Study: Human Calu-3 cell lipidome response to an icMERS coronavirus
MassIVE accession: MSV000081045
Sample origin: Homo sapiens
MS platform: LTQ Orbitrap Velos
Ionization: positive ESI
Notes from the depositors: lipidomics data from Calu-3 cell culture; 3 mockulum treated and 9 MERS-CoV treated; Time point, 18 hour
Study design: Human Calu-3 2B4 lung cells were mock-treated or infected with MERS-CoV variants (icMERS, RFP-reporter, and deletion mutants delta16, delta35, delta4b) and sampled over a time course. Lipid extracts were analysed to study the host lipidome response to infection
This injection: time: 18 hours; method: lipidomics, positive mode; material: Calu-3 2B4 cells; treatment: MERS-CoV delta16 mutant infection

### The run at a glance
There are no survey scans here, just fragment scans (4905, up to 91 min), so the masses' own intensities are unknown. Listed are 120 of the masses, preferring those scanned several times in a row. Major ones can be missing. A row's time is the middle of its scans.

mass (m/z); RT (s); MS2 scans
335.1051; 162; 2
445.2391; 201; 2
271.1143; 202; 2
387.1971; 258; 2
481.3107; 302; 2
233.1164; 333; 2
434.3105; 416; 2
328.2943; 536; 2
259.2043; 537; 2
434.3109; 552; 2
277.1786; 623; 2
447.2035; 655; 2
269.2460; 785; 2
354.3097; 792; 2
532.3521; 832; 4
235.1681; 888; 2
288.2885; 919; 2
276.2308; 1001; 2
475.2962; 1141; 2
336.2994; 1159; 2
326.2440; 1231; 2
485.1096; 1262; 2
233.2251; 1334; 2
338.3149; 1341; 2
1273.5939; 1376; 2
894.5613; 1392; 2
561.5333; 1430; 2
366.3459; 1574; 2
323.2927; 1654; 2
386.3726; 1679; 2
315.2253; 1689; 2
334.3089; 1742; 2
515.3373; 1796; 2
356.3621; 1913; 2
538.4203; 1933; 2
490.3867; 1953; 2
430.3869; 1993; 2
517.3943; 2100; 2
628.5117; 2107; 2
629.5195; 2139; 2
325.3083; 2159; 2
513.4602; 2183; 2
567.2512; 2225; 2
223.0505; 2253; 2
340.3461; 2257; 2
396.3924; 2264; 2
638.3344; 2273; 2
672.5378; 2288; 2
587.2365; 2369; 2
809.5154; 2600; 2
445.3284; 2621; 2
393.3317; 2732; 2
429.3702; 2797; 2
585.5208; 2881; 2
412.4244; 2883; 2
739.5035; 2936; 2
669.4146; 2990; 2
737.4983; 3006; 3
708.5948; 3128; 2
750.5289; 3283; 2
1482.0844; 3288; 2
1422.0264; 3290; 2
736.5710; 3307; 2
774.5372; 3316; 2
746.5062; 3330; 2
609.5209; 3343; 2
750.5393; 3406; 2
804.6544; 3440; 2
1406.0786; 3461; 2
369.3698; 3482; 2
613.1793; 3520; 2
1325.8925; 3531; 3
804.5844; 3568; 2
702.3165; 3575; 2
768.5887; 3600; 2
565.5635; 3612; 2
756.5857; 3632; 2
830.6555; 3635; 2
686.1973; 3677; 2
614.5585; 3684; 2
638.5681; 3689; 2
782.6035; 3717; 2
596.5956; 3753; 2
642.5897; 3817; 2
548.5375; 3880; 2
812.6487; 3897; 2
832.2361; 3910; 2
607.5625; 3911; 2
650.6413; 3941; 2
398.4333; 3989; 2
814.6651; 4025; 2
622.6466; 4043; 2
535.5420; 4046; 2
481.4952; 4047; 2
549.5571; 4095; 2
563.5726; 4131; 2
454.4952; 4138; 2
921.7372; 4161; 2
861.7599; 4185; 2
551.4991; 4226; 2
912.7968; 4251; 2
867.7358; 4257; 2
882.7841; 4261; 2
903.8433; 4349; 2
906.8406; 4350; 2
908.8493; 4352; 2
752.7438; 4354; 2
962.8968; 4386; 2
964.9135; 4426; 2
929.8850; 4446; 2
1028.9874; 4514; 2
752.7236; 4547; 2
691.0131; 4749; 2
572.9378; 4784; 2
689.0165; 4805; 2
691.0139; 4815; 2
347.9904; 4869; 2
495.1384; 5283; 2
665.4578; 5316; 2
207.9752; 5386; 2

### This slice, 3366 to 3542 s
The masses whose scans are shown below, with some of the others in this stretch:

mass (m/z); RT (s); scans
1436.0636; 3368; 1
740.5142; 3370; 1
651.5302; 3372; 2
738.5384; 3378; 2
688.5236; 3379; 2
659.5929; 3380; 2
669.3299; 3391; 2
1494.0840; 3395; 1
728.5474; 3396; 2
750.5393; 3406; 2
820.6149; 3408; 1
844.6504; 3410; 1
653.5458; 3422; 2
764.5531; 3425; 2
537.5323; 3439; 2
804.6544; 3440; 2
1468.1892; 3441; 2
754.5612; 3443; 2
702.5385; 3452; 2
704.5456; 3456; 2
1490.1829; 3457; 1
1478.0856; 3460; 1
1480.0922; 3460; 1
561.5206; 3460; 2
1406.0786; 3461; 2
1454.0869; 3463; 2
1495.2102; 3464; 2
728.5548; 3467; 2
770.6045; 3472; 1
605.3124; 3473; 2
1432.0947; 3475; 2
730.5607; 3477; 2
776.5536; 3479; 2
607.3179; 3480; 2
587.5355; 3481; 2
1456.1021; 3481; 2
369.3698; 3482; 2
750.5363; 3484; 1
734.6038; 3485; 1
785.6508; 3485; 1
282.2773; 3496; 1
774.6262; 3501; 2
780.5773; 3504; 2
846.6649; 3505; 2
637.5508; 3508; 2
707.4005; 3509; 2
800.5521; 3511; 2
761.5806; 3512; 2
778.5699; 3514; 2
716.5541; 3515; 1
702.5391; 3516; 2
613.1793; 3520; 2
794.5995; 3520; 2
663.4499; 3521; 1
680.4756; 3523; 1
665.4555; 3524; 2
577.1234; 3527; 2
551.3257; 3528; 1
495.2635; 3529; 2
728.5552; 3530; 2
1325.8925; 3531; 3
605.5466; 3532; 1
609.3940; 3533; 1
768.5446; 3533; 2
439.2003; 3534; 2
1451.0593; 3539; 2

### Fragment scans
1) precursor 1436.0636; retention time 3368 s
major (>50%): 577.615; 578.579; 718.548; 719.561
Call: Tentative composition C78H153N2O16P2+. Another ion of the same compound would help confirm this. Much of the strong signal is not assigned to this ion.

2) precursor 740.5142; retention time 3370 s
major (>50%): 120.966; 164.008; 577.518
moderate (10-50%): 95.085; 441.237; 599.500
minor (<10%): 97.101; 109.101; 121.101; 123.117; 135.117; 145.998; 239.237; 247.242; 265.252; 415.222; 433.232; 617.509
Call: Ion formula C39H76NNaO8P+; adduct and structure open. (p = 0.93). Class: Glycerophospholipids.
Peak assignments: 95.085 C7H11+; 97.101 C7H13+; 109.101 C8H13+; 121.101 C9H13+; 135.117 C10H15+; 145.998 C2H6NNaO3P+; 164.008 C2H8NNaO4P+; 239.237 C16H31O+; 265.252 C18H33O+; 415.222 C19H37NaO6P+; 433.232 C19H39NaO7P+; 441.237 C21H39NaO6P+; 599.500 C37H68NaO4+

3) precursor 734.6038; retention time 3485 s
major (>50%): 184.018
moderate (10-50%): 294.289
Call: Tentative composition C41H85NO7P+. This scan alone may not settle the call.

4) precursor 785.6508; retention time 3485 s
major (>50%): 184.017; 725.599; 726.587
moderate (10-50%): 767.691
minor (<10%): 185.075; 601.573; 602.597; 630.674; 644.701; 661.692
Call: Tentative composition C45H90N2O6P+. This scan alone may not settle the call.

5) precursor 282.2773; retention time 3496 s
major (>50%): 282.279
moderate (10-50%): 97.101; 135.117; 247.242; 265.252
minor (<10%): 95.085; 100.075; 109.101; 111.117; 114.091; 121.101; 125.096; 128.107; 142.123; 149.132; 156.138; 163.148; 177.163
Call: Tentatively the lipid FA 18:1 amide (C18H35NO, [M+H]+). (p = 0.61).
Peak assignments: 95.085 C7H11+; 97.101 C7H13+; 100.075 C5H10NO+; 109.101 C8H13+; 111.117 C8H15+; 114.091 C6H12NO+; 121.101 C9H13+; 125.096 C8H13O+; 128.107 C7H14NO+; 135.117 C10H15+; 142.123 C8H16NO+; 149.132 C11H17+; 156.138 C9H18NO+; 247.242 C18H31+ (H2O + NH3 lost); 265.252 C18H33O+ (NH3 lost); 282.279 C18H36NO+ precursor

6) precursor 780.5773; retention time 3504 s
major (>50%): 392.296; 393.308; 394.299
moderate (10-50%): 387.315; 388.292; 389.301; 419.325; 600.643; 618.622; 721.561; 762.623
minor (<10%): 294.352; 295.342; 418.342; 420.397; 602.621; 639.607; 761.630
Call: Tentative composition C45H81NO7P+. The selected precursor is its M+2 isotope peak.

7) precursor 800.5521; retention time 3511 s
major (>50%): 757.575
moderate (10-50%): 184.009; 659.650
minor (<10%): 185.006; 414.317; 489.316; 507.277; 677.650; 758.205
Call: Tentative composition C45H80NNaO7P+. This scan alone may not settle the call. Much of the strong signal is not assigned to this ion.

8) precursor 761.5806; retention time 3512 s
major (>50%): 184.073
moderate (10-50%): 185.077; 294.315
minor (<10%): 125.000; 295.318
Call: Tentatively the lipid PC 34:1 (C42H82NO8P, [M+H]+). The selected precursor is its M+1 isotope peak. (p = 0.69)

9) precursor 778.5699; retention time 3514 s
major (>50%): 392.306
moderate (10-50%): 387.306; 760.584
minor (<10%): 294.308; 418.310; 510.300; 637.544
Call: Tentatively the lipid PE O-40:6 (C45H80NO7P, [M+H]+). This scan alone may not settle the call. (p = 0.56).
Peak assignments: 418.310 C29H40NO+

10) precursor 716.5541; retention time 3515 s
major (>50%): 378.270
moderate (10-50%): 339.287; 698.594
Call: Tentative composition C40H79NO7P+.

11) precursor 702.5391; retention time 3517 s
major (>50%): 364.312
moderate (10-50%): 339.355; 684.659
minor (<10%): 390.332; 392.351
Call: Ion C39H77NO7P+, likely [M+H]+ of C39H76NO7P; structure open. (p = 0.92). Class: Glycerophospholipids. This scan alone may not settle the call.
Peak assignments: 392.351 C25H46NO2+

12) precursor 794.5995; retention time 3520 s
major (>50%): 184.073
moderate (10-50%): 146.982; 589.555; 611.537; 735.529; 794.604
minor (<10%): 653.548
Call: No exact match. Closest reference: PC 36:1 ([M+Na]+ 810.5983), shifted by -15.9949 (-O). Likely C44H86NO7P, observed as [M+Na]+. The link is tentative.
Peak assignments: 146.982 C2H5NaO4P+; 735.529 C41H77NaO7P+ (C3H9N lost); 794.604 C44H86NNaO7P+ precursor

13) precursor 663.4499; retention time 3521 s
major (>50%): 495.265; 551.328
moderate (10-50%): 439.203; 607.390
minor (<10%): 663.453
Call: Likely Tris(2,4-di-tert-butylphenyl)phosphate, CC(C)(C)c1ccc(OP(=O)(Oc2ccc(C(C)(C)C)cc2C(C)(C)C)Oc2ccc(C(C)(C)C)cc2C(C)(C)C)c(C(C)(C)C)c1 or a close isomer (C42H63O4P, [M+H]+). (p = 0.75). Class: Organic phosphoric acids and derivatives.
Peak assignments: 439.203 C26H32O4P+; 495.265 C30H40O4P+; 551.328 C34H48O4P+; 607.390 C38H56O4P+ (C4H8 lost); 663.453 C42H64O4P+ precursor
Structure candidates for C42H63O4P [M+H]+, most likely first: Tris(2,4-di-tert-butylphenyl)phosphate, CC(C)(C)c1ccc(OP(=O)(Oc2ccc(C(C)(C)C)cc2C(C)(C)C)Oc2ccc(C(C)(C)C)cc2C(C)(C)C)c(C(C)(C)C)c1, p=0.40; tris(3,5-ditert-butylphenyl) phosphate, CC(C)(C)c1cc(OP(=O)(Oc2cc(C(C)(C)C)cc(C(C)(C)C)c2)Oc2cc(C(C)(C)C)cc(C(C)(C)C)c2)cc(C(C)(C)C)c1, p=0.04; none of these, p=0.56

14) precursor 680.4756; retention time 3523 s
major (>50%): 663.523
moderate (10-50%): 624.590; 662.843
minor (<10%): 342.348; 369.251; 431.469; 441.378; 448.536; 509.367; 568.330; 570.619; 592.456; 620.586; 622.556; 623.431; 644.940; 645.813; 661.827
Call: Tentative composition C42H67NO4P+. Another ion of the same compound would help confirm this. Much of the strong signal is not assigned to this ion.

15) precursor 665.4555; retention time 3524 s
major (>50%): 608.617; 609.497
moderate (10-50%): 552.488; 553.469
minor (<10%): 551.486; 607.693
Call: Tentative composition C42H64O4P+. The selected precursor is its M+2 isotope peak.

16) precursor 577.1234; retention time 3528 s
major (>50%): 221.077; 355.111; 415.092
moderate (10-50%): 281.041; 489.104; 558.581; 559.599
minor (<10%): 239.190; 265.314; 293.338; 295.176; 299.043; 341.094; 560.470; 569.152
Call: Likely siloxane background ion. This scan alone may not settle the call. (p = 0.93)

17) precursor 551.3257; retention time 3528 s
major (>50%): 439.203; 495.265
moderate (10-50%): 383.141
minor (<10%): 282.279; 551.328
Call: [M+H]+ of C34H47O4P; best candidate, uncertain: bis(2,4-ditert-butylphenyl) phenyl phosphate, CC(C)(C)c1ccc(OP(=O)(Oc2ccccc2)Oc2ccc(C(C)(C)C)cc2C(C)(C)C)c(C(C)(C)C)c1. (p = 0.54). Class: Organic phosphoric acids and derivatives.
Peak assignments: 383.141 C22H24O4P+; 439.203 C26H32O4P+; 495.265 C30H40O4P+ (C4H8 lost); 551.328 C34H48O4P+ precursor
Structure candidates for C34H47O4P [M+H]+, most likely first: bis(2,4-ditert-butylphenyl) phenyl phosphate, CC(C)(C)c1ccc(OP(=O)(Oc2ccccc2)Oc2ccc(C(C)(C)C)cc2C(C)(C)C)c(C(C)(C)C)c1, p=0.54; none of these, p=0.46

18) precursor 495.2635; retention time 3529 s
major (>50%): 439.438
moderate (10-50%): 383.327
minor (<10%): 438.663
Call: Ion formula C30H40O4P+; adduct and structure open. This scan alone may not settle the call. Much of the strong signal is not assigned to this ion.

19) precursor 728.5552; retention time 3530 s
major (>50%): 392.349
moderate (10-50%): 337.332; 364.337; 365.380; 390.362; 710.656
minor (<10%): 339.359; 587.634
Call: Tentative composition C41H79NO7P+. This scan alone may not settle the call.

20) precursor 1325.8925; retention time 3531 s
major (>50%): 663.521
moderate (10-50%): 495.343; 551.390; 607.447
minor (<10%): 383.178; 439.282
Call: Tentative composition C84H127O8P2+. Another ion of the same compound would help confirm this. Much of the strong signal is not assigned to this ion.

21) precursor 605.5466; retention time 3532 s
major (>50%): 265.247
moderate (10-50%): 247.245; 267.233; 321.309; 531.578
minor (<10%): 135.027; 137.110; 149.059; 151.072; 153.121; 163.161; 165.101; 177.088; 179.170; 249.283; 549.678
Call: Tentative composition C39H73O4+.

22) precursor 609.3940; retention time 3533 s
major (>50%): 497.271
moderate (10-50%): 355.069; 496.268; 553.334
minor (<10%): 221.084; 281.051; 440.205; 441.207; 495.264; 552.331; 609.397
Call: Tentative composition C38H56O4P+. The selected precursor is its M+2 isotope peak.

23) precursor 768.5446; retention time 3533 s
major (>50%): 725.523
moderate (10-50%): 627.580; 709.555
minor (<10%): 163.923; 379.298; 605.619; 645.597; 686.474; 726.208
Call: Ion formula C41H80NNaO8P+; adduct and structure open. This scan alone may not settle the call. Much of the strong signal is not assigned to this ion.

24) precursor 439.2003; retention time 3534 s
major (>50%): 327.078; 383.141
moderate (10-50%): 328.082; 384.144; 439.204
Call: Ion C26H32O4P+, likely [M+H]+ of C26H31O4P; structure open. (p = 0.78).
Peak assignments: 327.078 C18H16O4P+; 383.141 C22H24O4P+ (C4H8 lost); 439.204 C26H32O4P+ precursor

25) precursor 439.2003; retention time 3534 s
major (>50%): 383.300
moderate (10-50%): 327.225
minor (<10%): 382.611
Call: Tentative composition C26H32O4P+. This scan alone may not settle the call. Much of the strong signal is not assigned to this ion.

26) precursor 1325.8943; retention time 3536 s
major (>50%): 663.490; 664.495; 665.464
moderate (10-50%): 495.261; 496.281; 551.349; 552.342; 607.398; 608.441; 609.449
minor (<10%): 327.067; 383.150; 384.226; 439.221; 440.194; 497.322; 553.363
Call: Tentative composition C84H127O8P2+. Another ion of the same compound would help confirm this. Much of the strong signal is not assigned to this ion.

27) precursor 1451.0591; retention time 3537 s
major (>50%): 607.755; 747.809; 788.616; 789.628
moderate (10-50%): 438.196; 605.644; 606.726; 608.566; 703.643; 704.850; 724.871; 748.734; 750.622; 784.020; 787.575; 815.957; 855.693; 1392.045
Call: Tentative composition C79H154NO17P2+. Much of the strong signal is not assigned to this ion.

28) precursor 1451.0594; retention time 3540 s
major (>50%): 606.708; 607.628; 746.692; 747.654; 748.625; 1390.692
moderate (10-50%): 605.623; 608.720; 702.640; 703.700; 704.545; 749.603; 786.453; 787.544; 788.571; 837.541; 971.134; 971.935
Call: Tentative composition C79H154NO17P2+. Much of the strong signal is not assigned to this ion.

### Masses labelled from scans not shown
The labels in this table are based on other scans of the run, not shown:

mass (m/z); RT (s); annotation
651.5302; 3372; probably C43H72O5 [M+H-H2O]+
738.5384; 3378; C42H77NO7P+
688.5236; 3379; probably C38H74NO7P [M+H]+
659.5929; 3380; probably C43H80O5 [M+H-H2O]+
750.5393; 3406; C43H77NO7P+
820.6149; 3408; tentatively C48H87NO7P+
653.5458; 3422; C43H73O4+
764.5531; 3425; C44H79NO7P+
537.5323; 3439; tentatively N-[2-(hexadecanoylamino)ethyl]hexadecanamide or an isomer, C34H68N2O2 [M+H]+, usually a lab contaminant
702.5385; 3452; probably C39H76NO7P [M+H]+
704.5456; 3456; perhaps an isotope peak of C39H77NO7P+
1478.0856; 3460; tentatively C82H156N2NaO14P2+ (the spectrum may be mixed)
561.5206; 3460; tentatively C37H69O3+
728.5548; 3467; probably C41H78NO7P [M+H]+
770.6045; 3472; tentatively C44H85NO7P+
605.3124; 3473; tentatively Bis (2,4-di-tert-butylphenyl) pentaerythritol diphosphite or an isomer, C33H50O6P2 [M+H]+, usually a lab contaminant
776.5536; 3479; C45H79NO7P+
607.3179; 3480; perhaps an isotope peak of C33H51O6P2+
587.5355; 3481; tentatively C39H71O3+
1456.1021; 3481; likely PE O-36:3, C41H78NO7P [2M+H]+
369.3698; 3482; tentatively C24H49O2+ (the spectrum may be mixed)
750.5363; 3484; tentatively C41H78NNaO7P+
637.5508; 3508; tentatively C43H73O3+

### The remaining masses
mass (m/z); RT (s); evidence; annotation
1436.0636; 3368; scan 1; tentatively C78H153N2O16P2+ (the spectrum may be mixed)
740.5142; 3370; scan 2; C39H76NNaO8P+
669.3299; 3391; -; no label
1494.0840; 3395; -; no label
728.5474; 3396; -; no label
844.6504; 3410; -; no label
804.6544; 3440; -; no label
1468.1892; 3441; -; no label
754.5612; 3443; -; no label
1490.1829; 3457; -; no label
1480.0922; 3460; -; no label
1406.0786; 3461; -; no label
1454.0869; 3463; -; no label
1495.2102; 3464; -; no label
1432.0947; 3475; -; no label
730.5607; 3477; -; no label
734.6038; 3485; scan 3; tentatively C41H85NO7P+
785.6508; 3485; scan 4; tentatively C45H90N2O6P+
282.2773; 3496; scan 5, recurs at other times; tentatively FA 18:1 amide, C18H35NO [M+H]+, usually a lab contaminant (perhaps background, or a peak's tail)
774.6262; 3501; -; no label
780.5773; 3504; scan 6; perhaps an isotope peak of C45H81NO7P+
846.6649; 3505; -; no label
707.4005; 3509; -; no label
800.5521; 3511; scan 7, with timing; probably [M+Na]+ of the molecule that gives 778.5699 (tentatively PE O-40:6)
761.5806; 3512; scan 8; perhaps an isotope peak of C42H83NO8P+
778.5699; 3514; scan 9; tentatively PE O-40:6, C45H80NO7P [M+H]+
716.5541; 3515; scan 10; tentatively C40H79NO7P+
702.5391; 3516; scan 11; probably C39H76NO7P [M+H]+
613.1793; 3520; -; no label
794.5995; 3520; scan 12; probably C44H86NO7P [M+Na]+
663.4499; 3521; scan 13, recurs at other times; likely Tris(2,4-di-tert-butylphenyl)phosphate or an isomer, C42H63O4P [M+H]+, usually a lab contaminant (perhaps background, or a peak's tail)
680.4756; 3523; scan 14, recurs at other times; tentatively C42H67NO4P+ (the spectrum may be mixed) (perhaps background, or a peak's tail)
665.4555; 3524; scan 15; perhaps an isotope peak of C42H64O4P+
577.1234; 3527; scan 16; probably a siloxane background ion
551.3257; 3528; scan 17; tentatively bis(2,4-ditert-butylphenyl) phenyl phosphate, C34H47O4P [M+H]+, usually a lab contaminant
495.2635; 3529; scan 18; probably C30H40O4P+ (the spectrum may be mixed)
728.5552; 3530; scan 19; tentatively C41H79NO7P+
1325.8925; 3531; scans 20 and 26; tentatively C84H127O8P2+ (the spectrum may be mixed)
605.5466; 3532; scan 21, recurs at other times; tentatively C39H73O4+ (perhaps background, or a peak's tail)
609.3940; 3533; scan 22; perhaps an isotope peak of C38H56O4P+
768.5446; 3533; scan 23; probably C41H80NNaO8P+ (the spectrum may be mixed)
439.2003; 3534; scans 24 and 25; probably C26H31O4P [M+H]+
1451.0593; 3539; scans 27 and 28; tentatively C79H154NO17P2+ (the spectrum may be mixed)

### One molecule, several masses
- At 3514 s, 2 masses probably come from one molecule, tentatively PE O-40:6 (C45H80NO7P): 778.5699 [M+H]+ and 800.5521 [M+Na]+.